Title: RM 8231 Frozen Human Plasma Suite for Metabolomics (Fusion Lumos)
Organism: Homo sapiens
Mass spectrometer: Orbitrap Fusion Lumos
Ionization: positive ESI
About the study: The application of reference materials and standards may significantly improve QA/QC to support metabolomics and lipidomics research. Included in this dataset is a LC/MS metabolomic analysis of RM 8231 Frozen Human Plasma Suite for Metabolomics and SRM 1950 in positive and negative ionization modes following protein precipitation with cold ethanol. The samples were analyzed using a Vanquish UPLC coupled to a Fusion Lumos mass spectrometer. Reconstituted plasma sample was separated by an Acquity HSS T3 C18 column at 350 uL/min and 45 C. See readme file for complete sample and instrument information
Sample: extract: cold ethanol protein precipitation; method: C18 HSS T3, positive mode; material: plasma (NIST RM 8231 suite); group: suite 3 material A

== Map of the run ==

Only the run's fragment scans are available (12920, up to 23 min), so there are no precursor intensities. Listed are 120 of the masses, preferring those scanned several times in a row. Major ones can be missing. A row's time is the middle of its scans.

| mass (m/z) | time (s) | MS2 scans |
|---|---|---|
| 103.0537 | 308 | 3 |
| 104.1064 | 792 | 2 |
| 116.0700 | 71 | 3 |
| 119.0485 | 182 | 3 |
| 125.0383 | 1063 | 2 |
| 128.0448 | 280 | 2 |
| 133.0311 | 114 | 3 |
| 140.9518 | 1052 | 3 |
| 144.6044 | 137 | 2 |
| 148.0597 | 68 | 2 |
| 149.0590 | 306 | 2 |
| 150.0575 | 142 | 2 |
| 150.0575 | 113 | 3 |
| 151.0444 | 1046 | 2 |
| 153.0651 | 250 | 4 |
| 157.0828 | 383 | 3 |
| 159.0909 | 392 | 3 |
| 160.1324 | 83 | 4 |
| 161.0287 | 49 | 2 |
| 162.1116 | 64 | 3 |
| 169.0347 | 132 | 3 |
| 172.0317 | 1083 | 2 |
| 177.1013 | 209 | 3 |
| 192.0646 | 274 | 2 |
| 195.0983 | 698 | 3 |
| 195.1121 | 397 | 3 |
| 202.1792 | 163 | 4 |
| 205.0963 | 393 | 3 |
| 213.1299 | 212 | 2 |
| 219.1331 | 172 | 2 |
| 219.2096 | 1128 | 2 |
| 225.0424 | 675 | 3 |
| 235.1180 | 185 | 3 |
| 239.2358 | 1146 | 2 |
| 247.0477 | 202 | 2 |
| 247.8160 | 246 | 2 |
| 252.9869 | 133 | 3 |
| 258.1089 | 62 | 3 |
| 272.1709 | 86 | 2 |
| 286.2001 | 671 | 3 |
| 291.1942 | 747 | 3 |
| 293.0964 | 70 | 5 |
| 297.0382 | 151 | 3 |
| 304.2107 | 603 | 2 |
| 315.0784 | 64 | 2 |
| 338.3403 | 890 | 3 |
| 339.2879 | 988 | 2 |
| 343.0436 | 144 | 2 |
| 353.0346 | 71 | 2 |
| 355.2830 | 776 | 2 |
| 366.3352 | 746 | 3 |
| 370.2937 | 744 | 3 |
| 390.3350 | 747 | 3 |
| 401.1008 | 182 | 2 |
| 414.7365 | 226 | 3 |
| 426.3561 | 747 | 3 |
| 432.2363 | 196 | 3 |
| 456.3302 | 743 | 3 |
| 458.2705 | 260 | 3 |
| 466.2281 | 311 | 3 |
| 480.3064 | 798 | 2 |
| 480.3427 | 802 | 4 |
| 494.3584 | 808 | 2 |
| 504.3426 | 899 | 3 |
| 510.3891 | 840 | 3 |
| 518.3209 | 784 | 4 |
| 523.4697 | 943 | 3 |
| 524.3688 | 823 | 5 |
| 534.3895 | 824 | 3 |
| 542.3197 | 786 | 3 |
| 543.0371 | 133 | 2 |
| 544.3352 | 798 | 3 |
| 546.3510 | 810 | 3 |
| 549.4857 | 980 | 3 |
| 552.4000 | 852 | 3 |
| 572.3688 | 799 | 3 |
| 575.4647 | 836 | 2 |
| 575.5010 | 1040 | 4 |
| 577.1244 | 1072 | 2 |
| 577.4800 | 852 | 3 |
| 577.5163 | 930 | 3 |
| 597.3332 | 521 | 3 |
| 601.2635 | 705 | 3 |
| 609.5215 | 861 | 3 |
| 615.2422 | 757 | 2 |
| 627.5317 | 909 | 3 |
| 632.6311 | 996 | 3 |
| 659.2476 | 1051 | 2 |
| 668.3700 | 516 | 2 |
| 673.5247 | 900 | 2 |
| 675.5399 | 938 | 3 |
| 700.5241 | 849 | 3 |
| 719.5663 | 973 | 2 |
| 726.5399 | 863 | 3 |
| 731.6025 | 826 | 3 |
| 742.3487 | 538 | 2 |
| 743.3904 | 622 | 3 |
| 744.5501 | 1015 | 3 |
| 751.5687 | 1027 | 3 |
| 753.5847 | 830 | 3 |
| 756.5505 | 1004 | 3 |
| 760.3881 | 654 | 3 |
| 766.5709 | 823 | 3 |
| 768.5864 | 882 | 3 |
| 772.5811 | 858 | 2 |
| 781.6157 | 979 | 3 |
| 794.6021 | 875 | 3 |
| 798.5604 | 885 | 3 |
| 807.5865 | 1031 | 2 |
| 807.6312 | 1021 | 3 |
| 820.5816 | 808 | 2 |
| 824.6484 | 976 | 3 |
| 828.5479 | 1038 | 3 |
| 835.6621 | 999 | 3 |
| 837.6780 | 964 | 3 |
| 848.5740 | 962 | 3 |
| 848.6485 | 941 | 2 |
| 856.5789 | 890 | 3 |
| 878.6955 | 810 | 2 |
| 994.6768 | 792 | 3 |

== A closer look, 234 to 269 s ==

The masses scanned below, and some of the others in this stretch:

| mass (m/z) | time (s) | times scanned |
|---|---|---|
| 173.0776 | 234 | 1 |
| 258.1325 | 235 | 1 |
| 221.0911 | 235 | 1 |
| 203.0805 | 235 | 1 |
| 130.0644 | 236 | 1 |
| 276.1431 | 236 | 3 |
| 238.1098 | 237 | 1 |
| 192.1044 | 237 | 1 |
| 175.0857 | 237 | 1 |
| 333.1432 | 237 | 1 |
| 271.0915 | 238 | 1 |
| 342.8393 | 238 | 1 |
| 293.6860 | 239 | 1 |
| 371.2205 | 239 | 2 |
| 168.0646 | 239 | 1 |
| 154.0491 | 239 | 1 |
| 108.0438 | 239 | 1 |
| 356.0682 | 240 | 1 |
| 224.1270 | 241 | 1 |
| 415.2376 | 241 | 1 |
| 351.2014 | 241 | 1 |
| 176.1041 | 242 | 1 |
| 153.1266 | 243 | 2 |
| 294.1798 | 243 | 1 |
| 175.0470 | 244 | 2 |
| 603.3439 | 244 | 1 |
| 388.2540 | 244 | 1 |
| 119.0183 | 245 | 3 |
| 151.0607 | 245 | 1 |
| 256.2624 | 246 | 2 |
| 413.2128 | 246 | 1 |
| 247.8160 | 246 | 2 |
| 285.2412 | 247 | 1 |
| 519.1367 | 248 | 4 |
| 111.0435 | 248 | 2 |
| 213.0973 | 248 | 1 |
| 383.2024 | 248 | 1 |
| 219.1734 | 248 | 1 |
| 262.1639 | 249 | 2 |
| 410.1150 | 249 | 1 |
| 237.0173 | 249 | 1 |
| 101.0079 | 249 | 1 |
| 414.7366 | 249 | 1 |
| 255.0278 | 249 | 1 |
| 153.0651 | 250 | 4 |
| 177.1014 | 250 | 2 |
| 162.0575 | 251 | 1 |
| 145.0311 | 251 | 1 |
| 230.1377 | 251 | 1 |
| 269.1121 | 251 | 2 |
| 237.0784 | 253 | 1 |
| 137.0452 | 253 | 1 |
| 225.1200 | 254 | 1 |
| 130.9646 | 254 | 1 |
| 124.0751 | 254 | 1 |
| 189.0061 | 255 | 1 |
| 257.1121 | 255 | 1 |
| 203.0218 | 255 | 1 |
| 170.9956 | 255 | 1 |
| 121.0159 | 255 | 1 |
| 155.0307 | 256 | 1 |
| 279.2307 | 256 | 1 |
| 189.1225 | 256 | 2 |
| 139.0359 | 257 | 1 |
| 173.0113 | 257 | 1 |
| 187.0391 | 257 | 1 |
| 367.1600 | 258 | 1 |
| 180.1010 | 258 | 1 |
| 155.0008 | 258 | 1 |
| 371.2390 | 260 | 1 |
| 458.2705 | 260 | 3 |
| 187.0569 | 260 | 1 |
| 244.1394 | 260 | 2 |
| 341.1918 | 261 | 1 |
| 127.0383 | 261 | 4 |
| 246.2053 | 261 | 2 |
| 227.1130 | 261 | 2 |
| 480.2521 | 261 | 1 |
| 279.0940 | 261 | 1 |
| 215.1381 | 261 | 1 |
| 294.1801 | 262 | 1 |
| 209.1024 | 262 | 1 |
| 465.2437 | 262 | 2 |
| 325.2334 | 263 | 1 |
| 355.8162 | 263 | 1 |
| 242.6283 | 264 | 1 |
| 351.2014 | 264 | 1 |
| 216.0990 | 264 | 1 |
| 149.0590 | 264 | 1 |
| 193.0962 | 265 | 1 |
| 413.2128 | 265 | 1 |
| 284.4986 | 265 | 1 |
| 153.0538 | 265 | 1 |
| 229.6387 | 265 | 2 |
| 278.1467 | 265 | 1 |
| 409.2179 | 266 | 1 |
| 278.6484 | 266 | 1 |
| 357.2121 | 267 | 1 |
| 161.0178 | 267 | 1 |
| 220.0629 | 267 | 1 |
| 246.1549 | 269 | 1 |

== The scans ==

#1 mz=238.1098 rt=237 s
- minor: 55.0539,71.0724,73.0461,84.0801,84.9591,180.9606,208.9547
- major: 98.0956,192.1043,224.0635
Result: Ion C9H20NO4S+, likely [M+H]+ of C9H19NO4S; structure open. Confidence 0.96. Likely class: Carboxylic acids and derivatives.
Chance of each structure for C9H19NO4S [M+H]+: 2-(2-ethylsulfonylethylamino)-3-methylbutanoic acid, CCS(=O)(=O)CCNC(C(=O)O)C(C)C: 18%; none of these: 82%
Annotated peaks: 192.1043 C8H18NO2S+ loss of CH2O2; 98.0956 C6H12N+; 84.0801 C5H10N+; 55.0539 C4H7+

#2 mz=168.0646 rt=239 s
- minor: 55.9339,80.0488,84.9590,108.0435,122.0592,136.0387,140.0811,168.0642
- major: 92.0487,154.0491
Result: Ion C8H10NO3+, likely [M+H]+ of C8H9NO3; structure open. Confidence 0.96. Likely class: Pyridines and derivatives.
Annotated peaks: 168.0642 precursor; 154.0491 C7H8NO3+ loss of CH2; 136.0387 C7H6NO2+ loss of CH4O; 122.0592 C7H8NO+ loss of CH2O2; 108.0435 C6H6NO+ loss of C2H4O2; 92.0487 C6H6N+ loss of C2H4O3; 80.0488 C5H6N+ loss of C3H4O3

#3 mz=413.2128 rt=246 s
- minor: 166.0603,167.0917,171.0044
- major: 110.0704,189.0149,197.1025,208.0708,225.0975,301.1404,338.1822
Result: Ion C17H29N6O6+, likely [M+H]+ of C17H28N6O6; structure open. Confidence 0.98. Likely class: Polypeptides.
Chance of each structure for C17H28N6O6 [M+H]+: CC(C)CC(NC(=O)C(Cc1cnc[nH]1)NC(=O)C(N)CO)C(=O)NCC(=O)O (in silico): 6%; CCC(C)C(NC(=O)C(Cc1cnc[nH]1)NC(=O)C(N)CO)C(=O)NCC(=O)O (in silico): 5%; none of these: 89%
Annotated peaks: 301.1404 C16H19N3O3+•; 225.0975 C11H15NO4+•; 208.0708 C9H10N3O3+; 197.1025 C8H13N4O2+; 167.0917 C7H11N4O+; 166.0603 C7H8N3O2+; 110.0704 C5H8N3+

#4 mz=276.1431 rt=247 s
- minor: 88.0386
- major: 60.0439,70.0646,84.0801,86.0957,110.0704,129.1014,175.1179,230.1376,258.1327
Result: Ion formula probably C12H22NO6+. Confidence 0.53.
Annotated peaks: 230.1376 C11H20NO4+ loss of CH2O2; 88.0386 C3H6NO2+; 86.0957 C5H12N+; 84.0801 C5H10N+; 70.0646 C4H8N+; 60.0439 C2H6NO+

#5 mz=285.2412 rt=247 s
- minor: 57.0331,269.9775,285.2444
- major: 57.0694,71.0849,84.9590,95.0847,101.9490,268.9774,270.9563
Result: By mass alone: 95.0847 C7H11+, 71.0849 C5H11+, 57.0694 C4H9+, 57.0331 C3H5O+. Formula: undetermined. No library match.

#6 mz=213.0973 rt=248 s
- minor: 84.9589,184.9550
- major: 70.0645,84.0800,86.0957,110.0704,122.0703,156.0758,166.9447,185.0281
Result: [M+H]+ of C8H12N4O3; probably Gly-his, NCC(=O)NC(Cc1cnc[nH]1)C(=O)O or a near isomer. Confidence 0.73. Likely class: Carboxylic acids and derivatives.
Annotated peaks: 156.0758 C6H10N3O2+ loss of C2H3NO; 122.0703 C6H8N3+ loss of C2H5NO3; 110.0704 C5H8N3+; 86.0957 C5H12N+; 84.0800 C5H10N+; 70.0645 C4H8N+

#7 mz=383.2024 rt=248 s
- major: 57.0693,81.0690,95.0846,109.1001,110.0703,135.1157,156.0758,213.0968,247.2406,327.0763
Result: By mass alone: 156.0758 C6H10N3O2+, 135.1157 C10H15+, 110.0703 C5H8N3+, 109.1001 C8H13+, 95.0846 C7H11+, 81.0690 C6H9+, 57.0693 C4H9+. Commonly read as 110.0703 (histidine immonium), though other structures fit. Formula candidates: C16H27N6O5+, score 0.16. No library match.

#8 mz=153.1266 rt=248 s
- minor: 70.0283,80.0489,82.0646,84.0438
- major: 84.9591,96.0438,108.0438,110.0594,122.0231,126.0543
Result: Ion formula probably C10H17O+. A better scan would help confirm this.

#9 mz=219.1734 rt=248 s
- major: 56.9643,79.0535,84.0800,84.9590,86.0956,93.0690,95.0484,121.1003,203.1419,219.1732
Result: By mass alone: 121.1003 C9H13+, 95.0484 C6H7O+, 93.0690 C7H9+, 79.0535 C6H7+. Formula: undetermined. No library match.

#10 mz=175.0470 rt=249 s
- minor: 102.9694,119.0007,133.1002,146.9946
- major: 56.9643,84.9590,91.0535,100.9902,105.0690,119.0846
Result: Ion formula C7H8N2NaO2+; adduct and structure open. Another ion of the same compound would help confirm this. Much of the strong signal is not assigned to this ion.

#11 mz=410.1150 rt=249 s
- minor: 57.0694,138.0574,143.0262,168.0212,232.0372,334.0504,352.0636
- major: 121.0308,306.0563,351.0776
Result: Formula only (level 4): C21H19N3O4S, [M+H]+.
Annotated peaks: 351.0776 C19H15N2O3S+ loss of C2H5NO; 334.0504 C19H12NO3S+ loss of C2H8N2O; 306.0563 C18H12NO2S+; 168.0212 C6H6N3OS+; 143.0262 C5H7N2OS+; 121.0308 C4H9O2S+; 57.0694 C4H9+

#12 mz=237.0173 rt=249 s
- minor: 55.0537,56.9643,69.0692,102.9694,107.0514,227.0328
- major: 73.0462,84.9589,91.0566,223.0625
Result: By mass alone: 69.0692 C5H9+, 55.0537 C4H7+. Formula: undetermined. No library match.

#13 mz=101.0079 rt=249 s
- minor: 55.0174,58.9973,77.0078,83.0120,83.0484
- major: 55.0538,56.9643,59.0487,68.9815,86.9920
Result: Probably not a sample metabolite as such: magnesium adduct ion, MgC2H5O3+. A better scan would help confirm this. Confidence 0.95.

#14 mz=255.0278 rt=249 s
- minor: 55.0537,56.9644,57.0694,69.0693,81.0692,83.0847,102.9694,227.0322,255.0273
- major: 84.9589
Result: Probably not a sample metabolite as such: calcium adduct ion, CaC8H11N2O5+. Confidence 0.51.

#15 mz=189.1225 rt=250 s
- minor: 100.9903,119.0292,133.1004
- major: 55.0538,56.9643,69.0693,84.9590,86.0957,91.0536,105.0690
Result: Ion C8H17N2O3+, likely [M+H]+ of C8H16N2O3; structure open. Much of the strong signal is not assigned to this ion.

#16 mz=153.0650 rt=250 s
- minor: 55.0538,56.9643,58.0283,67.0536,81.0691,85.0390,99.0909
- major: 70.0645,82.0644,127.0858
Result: Ion formula C7H9N2O2+; adduct and structure open. Confidence 0.99.
Annotated peaks: 85.0390 C3H5N2O+ loss of C4H4O; 82.0644 C5H8N+ loss of C2HNO2; 70.0645 C4H8N+ loss of C3HNO2; 58.0283 C2H4NO+ loss of C5H5NO

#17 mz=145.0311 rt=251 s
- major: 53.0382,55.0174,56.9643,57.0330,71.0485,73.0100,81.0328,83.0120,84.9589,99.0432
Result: Ion formula probably C6H9O2S+. Another ion of the same compound would help confirm this. Confidence 0.89.
Annotated peaks: 99.0432 C5H7O2+ loss of CH2S; 83.0120 C4H3O2+ loss of C2H6S; 81.0328 C5H5O+ loss of CH4OS; 73.0100 C3H5S+ loss of C3H4O2; 71.0485 C4H7O+ loss of C2H2OS; 57.0330 C3H5O+ loss of C3H4OS; 55.0174 C3H3O+ loss of C3H6OS; 53.0382 C4H5+ loss of C2H4O2S

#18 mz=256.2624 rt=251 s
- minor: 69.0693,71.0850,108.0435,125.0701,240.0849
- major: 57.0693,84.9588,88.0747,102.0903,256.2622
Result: Ion formula C16H34NO+; adduct and structure open. Confidence 1.00. Likely class: Fatty Acyls.
Annotated peaks: 256.2622 precursor; 102.0903 C5H12NO+; 88.0747 C4H10NO+; 71.0850 C5H11+; 69.0693 C5H9+; 57.0693 C4H9+

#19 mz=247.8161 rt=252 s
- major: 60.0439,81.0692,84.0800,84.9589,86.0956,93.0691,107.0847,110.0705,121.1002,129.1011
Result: Formula: undetermined. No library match.

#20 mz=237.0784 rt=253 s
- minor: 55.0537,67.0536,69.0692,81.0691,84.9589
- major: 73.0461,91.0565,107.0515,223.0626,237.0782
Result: Likely siloxane background ion. Confidence 0.95.

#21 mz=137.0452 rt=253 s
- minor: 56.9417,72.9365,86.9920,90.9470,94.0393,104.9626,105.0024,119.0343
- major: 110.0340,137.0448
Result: Ion formula C5H5N4O+; adduct and structure open. A better scan would help confirm this.

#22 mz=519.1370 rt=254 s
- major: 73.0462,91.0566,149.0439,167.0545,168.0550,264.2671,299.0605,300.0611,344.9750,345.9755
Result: Formula: undetermined. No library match.

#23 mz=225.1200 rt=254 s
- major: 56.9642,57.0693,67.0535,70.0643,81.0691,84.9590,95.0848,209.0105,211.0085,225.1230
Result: Ion formula probably C9H18N2NaO3+. Another ion of the same compound would help confirm this. Confidence 0.76.
Annotated peaks: 95.0848 C7H11+; 81.0691 C6H9+; 70.0643 C4H8N+; 67.0535 C5H7+; 57.0693 C4H9+

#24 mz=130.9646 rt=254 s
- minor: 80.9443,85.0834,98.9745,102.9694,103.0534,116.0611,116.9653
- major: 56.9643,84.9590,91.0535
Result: Probably not a sample metabolite as such: calcium adduct ion, CaC2H3O4+. A better scan would help confirm this. Confidence 0.83.

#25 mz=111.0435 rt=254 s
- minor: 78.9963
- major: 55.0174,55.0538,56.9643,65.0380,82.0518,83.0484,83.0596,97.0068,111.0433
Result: Ion C6H7O2+, likely [M+H]+ of C6H6O2; structure open.

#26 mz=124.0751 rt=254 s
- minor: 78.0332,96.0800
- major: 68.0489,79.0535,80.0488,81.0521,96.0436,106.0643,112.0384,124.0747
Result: Ion C7H10NO+, likely [M+H]+ of C7H9NO; structure open. Confidence 0.72.
Annotated peaks: 124.0747 precursor; 106.0643 C7H8N+ loss of H2O; 96.0800 C6H10N+ loss of CO; 96.0436 C5H6NO+ loss of C2H4; 80.0488 C5H6N+ loss of C2H4O; 79.0535 C6H7+ loss of CH3NO; 78.0332 C5H4N+ loss of C2H6O; 68.0489 C4H6N+ loss of C3H4O

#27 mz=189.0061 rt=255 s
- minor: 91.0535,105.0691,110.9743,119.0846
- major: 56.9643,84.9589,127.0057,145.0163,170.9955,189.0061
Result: Losses from the precursor: H2O to 170.9955, CO2 to 145.0163, C5H8O4 to 56.9643. Formula: undetermined. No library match.

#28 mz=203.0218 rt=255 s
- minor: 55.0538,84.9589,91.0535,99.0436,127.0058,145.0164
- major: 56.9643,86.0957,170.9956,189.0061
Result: Losses from the precursor: CH4O to 170.9956, C6H10O4 to 56.9643. Formula: undetermined. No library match.

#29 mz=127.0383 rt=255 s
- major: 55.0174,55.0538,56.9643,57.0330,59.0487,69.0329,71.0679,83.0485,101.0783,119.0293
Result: Losses from the precursor: CO2 to 83.0485. By mass alone: 83.0485 C5H7O+, 69.0329 C4H5O+, 57.0330 C3H5O+, 55.0538 C4H7+, 55.0174 C3H3O+. Formula: undetermined. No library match.

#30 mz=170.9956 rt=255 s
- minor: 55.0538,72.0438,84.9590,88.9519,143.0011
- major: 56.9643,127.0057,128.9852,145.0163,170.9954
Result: Probably not a sample metabolite as such: calcium adduct ion, CaC5H7O4+. Confidence 0.69.

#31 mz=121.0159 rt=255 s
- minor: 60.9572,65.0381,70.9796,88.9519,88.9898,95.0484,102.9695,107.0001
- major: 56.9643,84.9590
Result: Probably not a sample metabolite as such: calcium adduct ion, CaC2H9O3+. Confidence 0.84.

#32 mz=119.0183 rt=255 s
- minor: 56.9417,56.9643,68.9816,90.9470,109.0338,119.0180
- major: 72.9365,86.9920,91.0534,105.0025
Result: Probably not a sample metabolite as such: magnesium adduct ion, MgC2H7O4+. Confidence 0.87.

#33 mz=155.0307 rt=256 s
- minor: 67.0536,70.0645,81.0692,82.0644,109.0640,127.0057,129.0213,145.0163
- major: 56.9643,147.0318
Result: Formula: undetermined. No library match.

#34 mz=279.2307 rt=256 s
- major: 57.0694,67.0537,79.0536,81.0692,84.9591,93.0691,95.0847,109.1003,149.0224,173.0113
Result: Ion formula C18H31O2+; adduct and structure open. Confidence 1.00. Likely class: Fatty Acyls.
Annotated peaks: 109.1003 C8H13+; 95.0847 C7H11+; 93.0691 C7H9+; 81.0692 C6H9+; 79.0536 C6H7+; 67.0537 C5H7+; 57.0694 C4H9+

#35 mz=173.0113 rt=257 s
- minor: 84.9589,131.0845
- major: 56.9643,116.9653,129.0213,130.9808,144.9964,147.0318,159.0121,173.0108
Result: Probably not a sample metabolite as such: magnesium adduct ion, MgC5H9O3S+. Confidence 0.63.

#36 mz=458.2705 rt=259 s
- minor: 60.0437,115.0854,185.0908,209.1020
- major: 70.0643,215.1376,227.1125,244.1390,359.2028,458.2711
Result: Ion C19H36N7O6+, likely [M+H]+ of C19H35N7O6; structure open. Confidence 0.96. Likely class: Polypeptides.
Chance of each structure for C19H35N7O6 [M+H]+: CC(C)C(NC(=O)C1CCCN1C(=O)C(CCCNC(=N)N)NC(=O)C(N)CO)C(=O)O (in silico): 20%; none of these: 80%
Annotated peaks: 458.2711 precursor; 244.1390 C9H18N5O3+; 227.1125 C9H15N4O3+; 215.1376 C10H19N2O3+; 209.1020 C9H13N4O2+; 185.0908 C8H13N2O3+; 115.0854 C5H11N2O+; 70.0643 C4H8N+; 60.0437 C2H6NO+

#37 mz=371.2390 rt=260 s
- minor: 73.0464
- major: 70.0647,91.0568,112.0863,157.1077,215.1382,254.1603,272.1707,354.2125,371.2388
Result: Ion C16H31N6O4+, likely [M+H]+ of C16H30N6O4; structure open. Confidence 0.98. Likely class: Carboxylic acids and derivatives.
Chance of each structure for C16H30N6O4 [M+H]+: Arg-Pro-Val, CC(C)C(NC(=O)C1CCCN1C(=O)C(N)CCCN=C(N)N)C(=O)O: 47%; none of these: 53%
Annotated peaks: 371.2388 precursor; 254.1603 C13H22N2O3+•; 215.1382 C10H19N2O3+; 157.1077 C6H13N4O+; 112.0863 C5H10N3+; 70.0647 C4H8N+

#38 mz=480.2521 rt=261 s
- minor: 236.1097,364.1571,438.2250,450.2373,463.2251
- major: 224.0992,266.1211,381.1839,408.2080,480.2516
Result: Comes out with scan 36, and the two masses fit one molecule, C19H35N7O6, as [M+H]+ there and [M+Na]+ here. That would make the ion C19H35N7NaO6+.
Chance of each structure for C19H35N7O6 [M+Na]+: CC(C)C(NC(=O)C1CCCN1C(=O)C(CCCNC(=N)N)NC(=O)C(N)CO)C(=O)O (in silico): 18%; none of these: 82%
Annotated peaks: 480.2516 precursor; 463.2251 C19H32N6NaO6+ loss of NH3; 364.1571 C14H23N5NaO5+; 266.1211 C9H17N5NaO3+; 236.1097 C8H15N5NaO2+; 224.0992 C8H15N3NaO3+

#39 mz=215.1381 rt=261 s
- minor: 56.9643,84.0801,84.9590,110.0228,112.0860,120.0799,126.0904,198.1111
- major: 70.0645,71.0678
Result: Ion formula C10H19N2O3+; adduct and structure open. May be an in-source fragment. Confidence 1.00.
Annotated peaks: 120.0799 C8H10N+; 110.0228 C5H4NO2+; 84.0801 C5H10N+; 70.0645 C4H8N+

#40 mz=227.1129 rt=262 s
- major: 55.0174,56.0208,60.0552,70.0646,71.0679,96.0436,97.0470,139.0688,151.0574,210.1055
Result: Ion formula probably C9H15N4O3+. May be an in-source fragment.

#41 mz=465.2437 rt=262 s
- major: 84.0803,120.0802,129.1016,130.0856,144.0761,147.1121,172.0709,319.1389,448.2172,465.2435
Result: Ion C21H33N6O6+, likely [M+H]+ of C21H32N6O6; structure open. Confidence 0.99. Likely class: Polypeptides.
Chance of each structure for C21H32N6O6 [M+H]+: NCCCCC(NC(=O)C(Cc1ccccc1)NC(=O)CNC(=O)C(N)CC(N)=O)C(=O)O (in silico): 21%; none of these: 79%
Annotated peaks: 465.2435 precursor; 448.2172 C21H30N5O6+ loss of NH3; 319.1389 C17H21NO5+•; 172.0709 C6H10N3O3+; 147.1121 C6H15N2O2+; 144.0761 C5H10N3O2+; 130.0856 C6H12NO2+; 129.1016 C6H13N2O+; 120.0802 C8H10N+; 84.0803 C5H10N+

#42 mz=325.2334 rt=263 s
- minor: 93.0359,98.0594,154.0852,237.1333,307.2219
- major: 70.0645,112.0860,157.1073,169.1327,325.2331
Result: Ion C15H29N6O2+, likely [M+H]+ of C15H28N6O2; structure open. Confidence 0.96. Likely class: Carboxylic acids and derivatives.
Chance of each structure for C15H28N6O2 [M+H]+: NC(N)=NCCCC(N)C(=O)N1CCCC1C(=O)N1CCCC1 (in silico): 14%; none of these: 86%
Annotated peaks: 325.2331 precursor; 307.2219 C15H27N6O+ loss of H2O; 237.1333 C11H17N4O2+ loss of C4H12N2; 169.1327 C9H17N2O+; 157.1073 C6H13N4O+; 154.0852 C8H12NO2+; 112.0860 C5H10N3+; 98.0594 C5H8NO+; 70.0645 C4H8N+

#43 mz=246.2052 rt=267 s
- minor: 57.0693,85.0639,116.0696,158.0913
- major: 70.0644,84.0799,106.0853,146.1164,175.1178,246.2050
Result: Ion C13H28NO3+, likely [M+H]+ of C13H27NO3; structure open. Confidence 0.96.
Chance of each structure for C13H27NO3 [M+H]+: CC(C)(O)CON1C(C)(C)CC(O)CC1(C)C: 13%; CC1(C)CC(O)CC(C)(C)N1CCOCCO (in silico): 12%; CC1(C)CC(O)CC(C)(C)N1C(C)(O)CCO: 4%; none of these: 71%
Annotated peaks: 246.2050 precursor; 146.1164 C7H16NO2+; 116.0696 C5H10NO2+; 106.0853 C4H12NO2+; 85.0639 C5H9O+; 84.0799 C5H10N+; 70.0644 C4H8N+; 57.0693 C4H9+

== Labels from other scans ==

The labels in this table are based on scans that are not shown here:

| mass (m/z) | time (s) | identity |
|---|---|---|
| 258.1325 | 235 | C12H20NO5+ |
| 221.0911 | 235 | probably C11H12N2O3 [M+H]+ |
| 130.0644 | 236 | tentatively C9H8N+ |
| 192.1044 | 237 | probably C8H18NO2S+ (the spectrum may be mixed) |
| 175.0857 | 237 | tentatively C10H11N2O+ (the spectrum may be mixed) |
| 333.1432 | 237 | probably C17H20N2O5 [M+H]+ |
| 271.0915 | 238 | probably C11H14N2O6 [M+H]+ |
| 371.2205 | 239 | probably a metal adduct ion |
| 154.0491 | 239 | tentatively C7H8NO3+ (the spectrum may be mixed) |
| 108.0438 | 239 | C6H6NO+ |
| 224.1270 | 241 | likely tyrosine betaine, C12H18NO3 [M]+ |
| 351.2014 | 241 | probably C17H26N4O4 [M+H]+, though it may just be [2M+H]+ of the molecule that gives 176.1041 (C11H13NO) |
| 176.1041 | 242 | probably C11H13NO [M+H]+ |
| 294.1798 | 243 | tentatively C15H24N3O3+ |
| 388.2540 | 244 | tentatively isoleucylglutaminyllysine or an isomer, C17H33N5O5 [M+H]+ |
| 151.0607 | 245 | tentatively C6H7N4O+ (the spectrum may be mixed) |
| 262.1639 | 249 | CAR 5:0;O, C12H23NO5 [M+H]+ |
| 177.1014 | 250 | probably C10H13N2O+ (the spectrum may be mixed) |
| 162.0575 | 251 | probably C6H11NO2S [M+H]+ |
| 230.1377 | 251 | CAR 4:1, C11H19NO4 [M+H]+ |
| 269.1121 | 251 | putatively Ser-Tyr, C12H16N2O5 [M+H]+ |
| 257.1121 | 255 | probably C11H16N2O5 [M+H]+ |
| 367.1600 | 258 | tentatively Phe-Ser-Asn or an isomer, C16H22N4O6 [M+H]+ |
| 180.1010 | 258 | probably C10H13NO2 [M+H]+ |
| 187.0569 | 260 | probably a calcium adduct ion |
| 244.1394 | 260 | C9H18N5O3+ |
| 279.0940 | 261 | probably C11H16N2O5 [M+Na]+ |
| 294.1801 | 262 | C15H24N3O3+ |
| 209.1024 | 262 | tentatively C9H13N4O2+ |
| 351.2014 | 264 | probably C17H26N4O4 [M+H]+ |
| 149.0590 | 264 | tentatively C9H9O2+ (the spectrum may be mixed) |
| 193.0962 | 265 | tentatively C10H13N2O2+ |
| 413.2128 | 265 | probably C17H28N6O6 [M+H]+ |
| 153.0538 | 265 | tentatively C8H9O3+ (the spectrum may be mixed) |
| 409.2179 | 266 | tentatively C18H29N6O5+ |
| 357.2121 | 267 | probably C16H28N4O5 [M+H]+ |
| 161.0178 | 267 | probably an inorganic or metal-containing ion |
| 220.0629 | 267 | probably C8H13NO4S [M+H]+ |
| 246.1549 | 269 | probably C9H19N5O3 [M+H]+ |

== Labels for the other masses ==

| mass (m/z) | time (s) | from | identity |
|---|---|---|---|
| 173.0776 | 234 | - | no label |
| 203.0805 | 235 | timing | probably [M+H-H2O]+ of the molecule that gives 221.0911 (C11H12N2O3) |
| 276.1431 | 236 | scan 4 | tentatively C12H22NO6+ |
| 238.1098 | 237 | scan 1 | probably C9H19NO4S [M+H]+ |
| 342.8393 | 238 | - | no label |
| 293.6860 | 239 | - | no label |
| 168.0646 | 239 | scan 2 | probably C8H9NO3 [M+H]+ |
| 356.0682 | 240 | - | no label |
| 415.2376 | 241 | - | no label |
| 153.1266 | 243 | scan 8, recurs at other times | tentatively C10H17O+ (perhaps background, or a peak's tail) |
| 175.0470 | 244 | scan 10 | probably C7H8N2NaO2+ (the spectrum may be mixed) |
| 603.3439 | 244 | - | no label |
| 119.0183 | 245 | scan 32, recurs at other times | probably a magnesium adduct ion (perhaps background, or a peak's tail) |
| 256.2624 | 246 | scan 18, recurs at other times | C16H34NO+ (perhaps background, or a peak's tail) |
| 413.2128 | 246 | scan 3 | probably C17H28N6O6 [M+H]+ |
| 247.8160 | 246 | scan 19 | no label |
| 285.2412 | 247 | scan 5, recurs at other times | no label (perhaps background, or a peak's tail) |
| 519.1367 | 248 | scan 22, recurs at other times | no label (perhaps background, or a peak's tail) |
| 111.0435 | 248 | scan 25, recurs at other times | probably C6H6O2 [M+H]+ (perhaps background, or a peak's tail) |
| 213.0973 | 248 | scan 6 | likely Gly-his or an isomer, C8H12N4O3 [M+H]+ |
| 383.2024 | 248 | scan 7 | no label |
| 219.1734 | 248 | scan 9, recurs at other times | no label (perhaps background, or a peak's tail) |
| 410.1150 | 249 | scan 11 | probably C21H19N3O4S [M+H]+ |
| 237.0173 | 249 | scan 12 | no label |
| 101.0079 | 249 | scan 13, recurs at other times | probably a magnesium adduct ion (perhaps background, or a peak's tail) |
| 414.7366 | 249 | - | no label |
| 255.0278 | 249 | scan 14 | probably a calcium adduct ion |
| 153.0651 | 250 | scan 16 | C7H9N2O2+ |
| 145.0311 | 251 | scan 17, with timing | probably [M+H-NH3]+ of the molecule that gives 162.0575 (C6H11NO2S) |
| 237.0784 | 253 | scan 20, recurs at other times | probably a siloxane background ion (perhaps background, or a peak's tail) |
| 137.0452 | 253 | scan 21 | probably C5H5N4O+ |
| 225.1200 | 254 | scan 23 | tentatively C9H18N2NaO3+ |
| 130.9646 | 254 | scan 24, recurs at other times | probably a calcium adduct ion (perhaps background, or a peak's tail) |
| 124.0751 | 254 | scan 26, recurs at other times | probably C7H9NO [M+H]+ (perhaps background, or a peak's tail) |
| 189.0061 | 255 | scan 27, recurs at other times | no label (perhaps background, or a peak's tail) |
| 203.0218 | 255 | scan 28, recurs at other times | no label (perhaps background, or a peak's tail) |
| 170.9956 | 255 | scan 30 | probably a calcium adduct ion |
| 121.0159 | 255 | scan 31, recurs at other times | probably a calcium adduct ion (perhaps background, or a peak's tail) |
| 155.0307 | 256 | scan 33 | no label |
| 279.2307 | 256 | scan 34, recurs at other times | C18H31O2+ (perhaps background, or a peak's tail) |
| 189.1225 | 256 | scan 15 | probably C8H16N2O3 [M+H]+ (the spectrum may be mixed) |
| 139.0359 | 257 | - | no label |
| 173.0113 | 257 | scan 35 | probably a magnesium adduct ion |
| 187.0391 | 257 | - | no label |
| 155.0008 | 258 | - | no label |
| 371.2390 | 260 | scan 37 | probably C16H30N6O4 [M+H]+ |
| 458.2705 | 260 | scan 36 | probably C19H35N7O6 [M+H]+ |
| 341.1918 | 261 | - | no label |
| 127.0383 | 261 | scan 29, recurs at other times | no label (perhaps background, or a peak's tail) |
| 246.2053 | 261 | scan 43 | probably C13H27NO3 [M+H]+ |
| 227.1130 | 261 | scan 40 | tentatively C9H15N4O3+ |
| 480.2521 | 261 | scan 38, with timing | probably [M+Na]+ of the molecule that gives 458.2705 (C19H35N7O6) |
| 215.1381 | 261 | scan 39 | C10H19N2O3+ |
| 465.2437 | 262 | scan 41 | probably C21H32N6O6 [M+H]+ |
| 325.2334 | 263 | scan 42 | probably C15H28N6O2 [M+H]+ |
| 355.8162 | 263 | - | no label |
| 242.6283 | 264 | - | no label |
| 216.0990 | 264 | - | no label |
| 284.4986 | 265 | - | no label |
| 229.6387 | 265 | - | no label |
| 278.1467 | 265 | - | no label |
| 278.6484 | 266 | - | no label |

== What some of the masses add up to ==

- At 235 s, 2 masses probably come from one molecule, C11H12N2O3: 221.0911 [M+H]+ and 203.0805 [M+H-H2O]+.
- At 251 s, 2 masses probably come from one molecule, C6H11NO2S: 162.0575 [M+H]+ and 145.0311 [M+H-NH3]+.
- At 260 s, 2 masses probably come from one molecule, C19H35N7O6: 458.2705 [M+H]+ and 480.2521 [M+Na]+.